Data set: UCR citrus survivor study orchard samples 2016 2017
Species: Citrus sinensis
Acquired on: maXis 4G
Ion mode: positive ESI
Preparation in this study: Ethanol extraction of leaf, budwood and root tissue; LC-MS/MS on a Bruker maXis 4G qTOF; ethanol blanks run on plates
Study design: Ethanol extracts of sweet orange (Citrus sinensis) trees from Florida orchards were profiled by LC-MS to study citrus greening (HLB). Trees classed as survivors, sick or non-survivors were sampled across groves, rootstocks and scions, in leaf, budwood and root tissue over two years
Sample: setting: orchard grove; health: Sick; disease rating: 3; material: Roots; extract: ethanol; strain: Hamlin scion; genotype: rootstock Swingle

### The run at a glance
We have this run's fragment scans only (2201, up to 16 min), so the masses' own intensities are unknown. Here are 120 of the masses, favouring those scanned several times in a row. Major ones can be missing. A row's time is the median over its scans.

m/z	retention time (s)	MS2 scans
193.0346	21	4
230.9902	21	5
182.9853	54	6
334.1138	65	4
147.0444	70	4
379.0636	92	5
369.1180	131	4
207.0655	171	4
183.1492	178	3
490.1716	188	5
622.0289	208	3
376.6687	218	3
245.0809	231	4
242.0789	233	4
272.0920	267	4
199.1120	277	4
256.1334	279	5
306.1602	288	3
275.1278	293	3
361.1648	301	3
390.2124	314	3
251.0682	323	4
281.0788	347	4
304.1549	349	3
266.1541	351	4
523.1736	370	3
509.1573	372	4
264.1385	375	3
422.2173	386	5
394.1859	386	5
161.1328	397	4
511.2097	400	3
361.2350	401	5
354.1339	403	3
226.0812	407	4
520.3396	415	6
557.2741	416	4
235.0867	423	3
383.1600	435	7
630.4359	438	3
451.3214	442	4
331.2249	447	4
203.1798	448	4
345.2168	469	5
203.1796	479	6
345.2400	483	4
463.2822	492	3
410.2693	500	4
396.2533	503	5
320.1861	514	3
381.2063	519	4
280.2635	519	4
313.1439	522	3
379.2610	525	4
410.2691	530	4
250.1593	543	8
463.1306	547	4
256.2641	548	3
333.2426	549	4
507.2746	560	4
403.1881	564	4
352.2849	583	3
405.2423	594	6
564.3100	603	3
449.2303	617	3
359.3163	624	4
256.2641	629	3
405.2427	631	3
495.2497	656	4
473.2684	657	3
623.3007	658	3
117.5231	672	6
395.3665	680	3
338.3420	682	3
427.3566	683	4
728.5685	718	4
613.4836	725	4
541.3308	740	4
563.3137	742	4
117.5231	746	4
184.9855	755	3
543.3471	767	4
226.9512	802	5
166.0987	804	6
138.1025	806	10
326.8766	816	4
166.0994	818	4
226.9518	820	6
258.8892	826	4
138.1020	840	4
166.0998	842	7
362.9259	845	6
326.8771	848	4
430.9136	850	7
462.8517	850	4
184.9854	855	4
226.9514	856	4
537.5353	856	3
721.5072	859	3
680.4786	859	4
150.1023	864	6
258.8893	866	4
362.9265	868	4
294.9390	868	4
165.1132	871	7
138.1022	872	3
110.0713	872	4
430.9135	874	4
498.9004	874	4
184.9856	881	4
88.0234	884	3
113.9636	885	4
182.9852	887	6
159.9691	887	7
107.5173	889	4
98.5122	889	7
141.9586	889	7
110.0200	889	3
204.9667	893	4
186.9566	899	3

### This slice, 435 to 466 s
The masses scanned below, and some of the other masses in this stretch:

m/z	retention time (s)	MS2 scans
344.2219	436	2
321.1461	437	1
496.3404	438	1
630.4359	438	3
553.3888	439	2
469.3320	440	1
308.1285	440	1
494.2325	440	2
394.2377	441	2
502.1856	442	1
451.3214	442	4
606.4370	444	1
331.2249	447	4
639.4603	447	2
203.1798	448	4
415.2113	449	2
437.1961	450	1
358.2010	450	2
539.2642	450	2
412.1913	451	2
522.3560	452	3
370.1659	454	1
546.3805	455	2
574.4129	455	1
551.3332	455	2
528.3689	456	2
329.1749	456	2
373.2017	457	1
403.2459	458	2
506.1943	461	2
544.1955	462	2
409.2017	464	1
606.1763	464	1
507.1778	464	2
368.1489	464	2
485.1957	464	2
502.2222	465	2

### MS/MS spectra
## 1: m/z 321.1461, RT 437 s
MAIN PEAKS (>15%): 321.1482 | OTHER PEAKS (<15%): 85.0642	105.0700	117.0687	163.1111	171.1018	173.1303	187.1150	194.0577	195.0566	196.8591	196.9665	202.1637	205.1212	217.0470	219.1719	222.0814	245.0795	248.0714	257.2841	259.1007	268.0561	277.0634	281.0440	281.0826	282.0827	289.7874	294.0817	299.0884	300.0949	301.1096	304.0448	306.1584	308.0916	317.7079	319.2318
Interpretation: Composition C19H22NaO3+; not identified further. This ion alone may not settle the call.

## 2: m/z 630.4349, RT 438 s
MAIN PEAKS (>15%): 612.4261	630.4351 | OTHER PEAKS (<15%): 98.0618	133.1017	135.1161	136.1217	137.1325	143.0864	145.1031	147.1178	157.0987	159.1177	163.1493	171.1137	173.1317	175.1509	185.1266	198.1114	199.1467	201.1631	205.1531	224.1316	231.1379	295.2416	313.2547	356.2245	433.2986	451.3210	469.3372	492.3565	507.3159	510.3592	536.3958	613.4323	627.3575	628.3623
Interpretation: Losses from the precursor: H2O to 612.4261. Best ion formula, uncertain: C37H60NO7+.
Candidates for C37H59NO7 [M+H]+, with the chance of each:
- 0.29 CC(=O)OCC1(C)C(OC(C)=O)CCC2(C)C1CCC1(C)C2CC=C2C3C(C(=O)NC(C)CO)(CCC(C)C3(C)O)CCC21C
- 0.14 CC(=O)OCC1(C)C(OC(C)=O)CCC2(C)C1CCC1(C)C2CC=C2C3C(C(=O)NCCCO)(CCC(C)C3(C)O)CCC21C
- 0.57 not listed

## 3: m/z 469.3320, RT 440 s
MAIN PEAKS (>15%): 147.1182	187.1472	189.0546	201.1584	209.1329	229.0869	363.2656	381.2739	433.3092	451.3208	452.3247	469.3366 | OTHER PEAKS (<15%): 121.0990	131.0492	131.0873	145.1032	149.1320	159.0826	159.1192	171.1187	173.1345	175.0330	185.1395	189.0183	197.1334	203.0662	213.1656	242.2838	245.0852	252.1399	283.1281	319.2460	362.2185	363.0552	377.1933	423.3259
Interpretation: Losses from the precursor: H2O to 451.3208, 2 H2O to 433.3092, CH2O2 to 423.3259. No formula scored well. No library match.

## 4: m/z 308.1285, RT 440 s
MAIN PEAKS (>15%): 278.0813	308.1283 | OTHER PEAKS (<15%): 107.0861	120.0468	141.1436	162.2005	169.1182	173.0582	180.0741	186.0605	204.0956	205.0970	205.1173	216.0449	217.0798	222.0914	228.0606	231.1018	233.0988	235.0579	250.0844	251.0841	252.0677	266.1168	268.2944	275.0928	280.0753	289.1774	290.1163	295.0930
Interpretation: Losses from the precursor: H2O to 290.1163, C2H2O to 266.1168, C4H8 to 252.0677. C19H18NO3+; most likely C19H17NO3 as [M+H]+. No structure assigned.

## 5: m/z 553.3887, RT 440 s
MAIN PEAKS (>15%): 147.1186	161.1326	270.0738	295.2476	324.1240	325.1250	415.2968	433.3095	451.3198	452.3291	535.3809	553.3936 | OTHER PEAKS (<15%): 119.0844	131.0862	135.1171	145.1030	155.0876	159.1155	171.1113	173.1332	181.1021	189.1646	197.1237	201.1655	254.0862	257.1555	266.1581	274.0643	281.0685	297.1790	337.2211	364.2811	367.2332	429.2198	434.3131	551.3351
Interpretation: Losses from the precursor: H2O to 535.3809. Best ion formula, uncertain: C35H53O5+. A better scan would help confirm this.

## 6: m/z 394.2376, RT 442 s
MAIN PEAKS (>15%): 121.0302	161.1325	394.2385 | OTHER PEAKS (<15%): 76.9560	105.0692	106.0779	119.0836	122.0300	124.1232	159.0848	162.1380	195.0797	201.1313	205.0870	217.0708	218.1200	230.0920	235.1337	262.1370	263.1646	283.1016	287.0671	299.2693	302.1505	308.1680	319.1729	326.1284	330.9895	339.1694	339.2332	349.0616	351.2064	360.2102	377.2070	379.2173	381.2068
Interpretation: Best ion formula, uncertain: C25H32NO3+.

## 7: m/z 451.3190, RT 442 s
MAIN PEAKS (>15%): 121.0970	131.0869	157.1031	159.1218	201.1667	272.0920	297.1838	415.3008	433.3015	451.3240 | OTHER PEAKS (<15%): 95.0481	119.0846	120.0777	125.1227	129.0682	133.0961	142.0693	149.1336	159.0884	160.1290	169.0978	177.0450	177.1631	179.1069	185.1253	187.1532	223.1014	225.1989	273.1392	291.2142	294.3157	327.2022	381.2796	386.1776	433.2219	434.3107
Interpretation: Losses from the precursor: 2 H2O to 415.3008. Composition C30H43O3+; not identified further. A better scan would help confirm this. Some main peaks are unassigned, so the spectrum may be mixed.

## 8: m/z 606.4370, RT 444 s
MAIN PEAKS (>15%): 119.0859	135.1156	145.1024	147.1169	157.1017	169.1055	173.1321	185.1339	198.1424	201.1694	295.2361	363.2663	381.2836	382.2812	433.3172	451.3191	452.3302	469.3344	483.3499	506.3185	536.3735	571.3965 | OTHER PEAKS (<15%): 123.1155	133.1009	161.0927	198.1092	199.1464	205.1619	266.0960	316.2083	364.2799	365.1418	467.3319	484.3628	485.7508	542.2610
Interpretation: Best ion formula, uncertain: C35H60NO7+. A better scan would help confirm this. Some main peaks are unassigned, so the spectrum may be mixed.

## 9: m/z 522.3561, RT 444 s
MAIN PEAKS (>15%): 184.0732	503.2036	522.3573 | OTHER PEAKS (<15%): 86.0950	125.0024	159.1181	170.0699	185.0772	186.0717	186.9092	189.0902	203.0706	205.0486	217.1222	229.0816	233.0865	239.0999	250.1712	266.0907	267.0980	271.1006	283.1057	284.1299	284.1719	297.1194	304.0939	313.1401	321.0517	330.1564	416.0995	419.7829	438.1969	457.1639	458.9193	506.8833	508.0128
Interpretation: Lipid: LPC 18:1 (C26H52NO7P, [M+H]+). Double-bond position and branching are not determined.

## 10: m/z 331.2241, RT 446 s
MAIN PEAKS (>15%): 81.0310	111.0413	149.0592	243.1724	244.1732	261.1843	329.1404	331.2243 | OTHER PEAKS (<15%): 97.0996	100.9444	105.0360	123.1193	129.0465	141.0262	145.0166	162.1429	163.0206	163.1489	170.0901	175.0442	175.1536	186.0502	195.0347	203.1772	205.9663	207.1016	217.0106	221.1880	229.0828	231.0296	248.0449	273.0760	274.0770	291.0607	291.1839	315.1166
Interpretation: Best ion formula, uncertain: C19H32NaO3+. Class: Prenol lipids. A better scan would help confirm this.
Candidates for C19H32O3 [M+Na]+, with the chance of each:
- 0.14 CC1=CC2C(CC1OC(=O)C(C)C)C(C)CCC2C(C)(C)O
- 0.86 not listed

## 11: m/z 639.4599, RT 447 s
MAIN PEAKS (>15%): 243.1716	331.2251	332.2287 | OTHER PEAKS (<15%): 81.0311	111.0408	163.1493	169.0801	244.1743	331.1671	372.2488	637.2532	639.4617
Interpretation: Best ion formula, uncertain: C38H64NaO6+.

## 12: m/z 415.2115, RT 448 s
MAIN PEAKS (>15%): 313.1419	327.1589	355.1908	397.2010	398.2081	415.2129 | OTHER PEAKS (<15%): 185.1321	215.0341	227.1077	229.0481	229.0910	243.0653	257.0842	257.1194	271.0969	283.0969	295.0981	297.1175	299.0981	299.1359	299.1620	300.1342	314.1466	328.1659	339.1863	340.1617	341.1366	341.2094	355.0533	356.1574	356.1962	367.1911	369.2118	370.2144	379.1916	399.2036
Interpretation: C24H31O6+; most likely C24H30O6 as [M+H]+. No structure assigned.

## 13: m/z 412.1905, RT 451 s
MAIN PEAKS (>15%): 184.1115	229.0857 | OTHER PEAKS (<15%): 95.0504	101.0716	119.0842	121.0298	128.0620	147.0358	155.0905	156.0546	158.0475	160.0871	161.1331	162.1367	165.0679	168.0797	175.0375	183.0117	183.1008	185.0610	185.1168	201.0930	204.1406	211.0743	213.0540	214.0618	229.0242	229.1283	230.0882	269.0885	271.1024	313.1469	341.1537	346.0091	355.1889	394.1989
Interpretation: Fragments with one fitting formula: 161.1331 C12H17+. Ranked ion formulas (unconfirmed): C19H30N3O5S+, score 0.11. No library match.

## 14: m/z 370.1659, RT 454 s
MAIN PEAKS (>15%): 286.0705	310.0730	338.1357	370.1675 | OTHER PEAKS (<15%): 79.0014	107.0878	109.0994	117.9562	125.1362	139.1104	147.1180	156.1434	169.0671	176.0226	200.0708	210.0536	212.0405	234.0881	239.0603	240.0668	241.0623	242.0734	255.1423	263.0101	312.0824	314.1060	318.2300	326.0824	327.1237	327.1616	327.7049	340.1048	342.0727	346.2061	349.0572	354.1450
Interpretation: Losses from the precursor: HNCO to 327.1616. Best ion formula, uncertain: C21H24NO5+. A better scan would help confirm this.

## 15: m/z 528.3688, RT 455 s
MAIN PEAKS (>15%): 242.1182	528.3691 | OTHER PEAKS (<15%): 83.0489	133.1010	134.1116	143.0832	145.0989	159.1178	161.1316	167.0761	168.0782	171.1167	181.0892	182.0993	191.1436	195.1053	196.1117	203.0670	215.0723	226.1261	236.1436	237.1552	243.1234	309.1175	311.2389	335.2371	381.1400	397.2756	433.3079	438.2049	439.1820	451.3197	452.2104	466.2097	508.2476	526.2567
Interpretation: Best ion formula, uncertain: C32H50NO5+. A better scan would help confirm this.

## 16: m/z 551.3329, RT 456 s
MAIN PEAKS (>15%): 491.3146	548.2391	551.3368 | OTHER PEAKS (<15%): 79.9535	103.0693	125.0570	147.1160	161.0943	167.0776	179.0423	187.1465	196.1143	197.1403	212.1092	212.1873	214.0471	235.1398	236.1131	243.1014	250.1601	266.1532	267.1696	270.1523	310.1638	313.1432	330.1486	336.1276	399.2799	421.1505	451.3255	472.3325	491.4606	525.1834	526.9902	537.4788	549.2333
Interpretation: Losses from the precursor: C2H4O2 to 491.3146. Best ion formula, uncertain: C32H48NaO6+. A better scan would help confirm this.

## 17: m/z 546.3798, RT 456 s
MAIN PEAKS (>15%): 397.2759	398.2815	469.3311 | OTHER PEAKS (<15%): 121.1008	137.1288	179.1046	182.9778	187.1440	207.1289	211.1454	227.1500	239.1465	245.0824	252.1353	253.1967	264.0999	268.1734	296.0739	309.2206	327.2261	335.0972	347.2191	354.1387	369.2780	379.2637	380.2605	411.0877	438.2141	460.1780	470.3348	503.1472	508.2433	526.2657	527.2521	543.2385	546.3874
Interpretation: Best ion formula, uncertain: C32H52NO6+.

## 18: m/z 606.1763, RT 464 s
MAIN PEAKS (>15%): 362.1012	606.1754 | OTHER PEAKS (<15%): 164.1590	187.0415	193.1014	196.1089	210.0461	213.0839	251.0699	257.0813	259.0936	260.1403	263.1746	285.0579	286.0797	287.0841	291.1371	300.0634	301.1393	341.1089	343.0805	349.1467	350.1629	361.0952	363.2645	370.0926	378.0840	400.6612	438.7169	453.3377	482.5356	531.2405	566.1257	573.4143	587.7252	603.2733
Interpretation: Tentatively Cn1c2c(OC3c4c(ccc5ccc(=O)oc45)OC(C)(C)C3O)c(O)ccc2c(=O)c2c(O)cc3c(c21)C=CC(C)(C)O3 or a related isomer (C33H29NO9, [M+Na]+). Class: Quinolines and derivatives. A better scan would help confirm this.
Candidates for C33H29NO9 [M+Na]+, with the chance of each:
- 0.15 Cn1c2c(OC3c4c(ccc5ccc(=O)oc45)OC(C)(C)C3O)c(O)ccc2c(=O)c2c(O)cc3c(c21)C=CC(C)(C)O3
- 0.85 not listed

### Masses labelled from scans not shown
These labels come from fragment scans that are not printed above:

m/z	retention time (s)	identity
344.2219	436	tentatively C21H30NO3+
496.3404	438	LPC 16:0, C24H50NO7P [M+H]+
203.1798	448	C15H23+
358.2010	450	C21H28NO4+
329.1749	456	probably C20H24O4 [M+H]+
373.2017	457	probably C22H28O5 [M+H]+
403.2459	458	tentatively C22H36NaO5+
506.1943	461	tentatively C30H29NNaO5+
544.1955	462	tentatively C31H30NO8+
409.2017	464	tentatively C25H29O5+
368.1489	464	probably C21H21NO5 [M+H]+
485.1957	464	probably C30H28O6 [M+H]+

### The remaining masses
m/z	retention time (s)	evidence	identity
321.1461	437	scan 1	probably C19H22NaO3+
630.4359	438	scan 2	tentatively C37H60NO7+
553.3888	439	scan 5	tentatively C35H53O5+
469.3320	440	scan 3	unlabelled
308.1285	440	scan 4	probably C19H17NO3 [M+H]+
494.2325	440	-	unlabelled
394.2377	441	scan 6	tentatively C25H32NO3+
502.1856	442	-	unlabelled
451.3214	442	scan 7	probably C30H43O3+ (the spectrum may be mixed)
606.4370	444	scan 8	tentatively C35H60NO7+ (the spectrum may be mixed)
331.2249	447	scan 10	tentatively C19H32NaO3+
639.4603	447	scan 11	tentatively C38H64NaO6+
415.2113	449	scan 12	probably C24H30O6 [M+H]+
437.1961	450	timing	probably [M+Na]+ of the molecule that gives 415.2113 (C24H30O6)
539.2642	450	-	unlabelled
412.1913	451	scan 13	unlabelled
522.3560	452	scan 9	LPC 18:1, C26H52NO7P [M+H]+
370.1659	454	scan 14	tentatively C21H24NO5+
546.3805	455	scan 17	tentatively C32H52NO6+
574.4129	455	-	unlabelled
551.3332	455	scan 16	tentatively C32H48NaO6+
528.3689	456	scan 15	tentatively C32H50NO5+
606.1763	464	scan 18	tentatively Cn1c2c(OC3c4c(ccc5ccc(=O)oc45)OC(C)(C)C3O)c(O)ccc2c(=O)c2c(O)cc3c(c21)C=CC(C)(C)O3 or an isomer, C33H29NO9 [M+Na]+
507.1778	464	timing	probably [M+Na]+ of the molecule that gives 485.1957 (C30H28O6)
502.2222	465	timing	probably [M+NH4]+ of the molecule that gives 485.1957 (C30H28O6)

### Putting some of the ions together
- At 449 s, 2 masses probably come from one molecule, C24H30O6: 415.2113 [M+H]+ and 437.1961 [M+Na]+.
- At 464 s, 3 masses probably come from one molecule, C30H28O6: 485.1957 [M+H]+, 507.1778 [M+Na]+ and 502.2222 [M+NH4]+.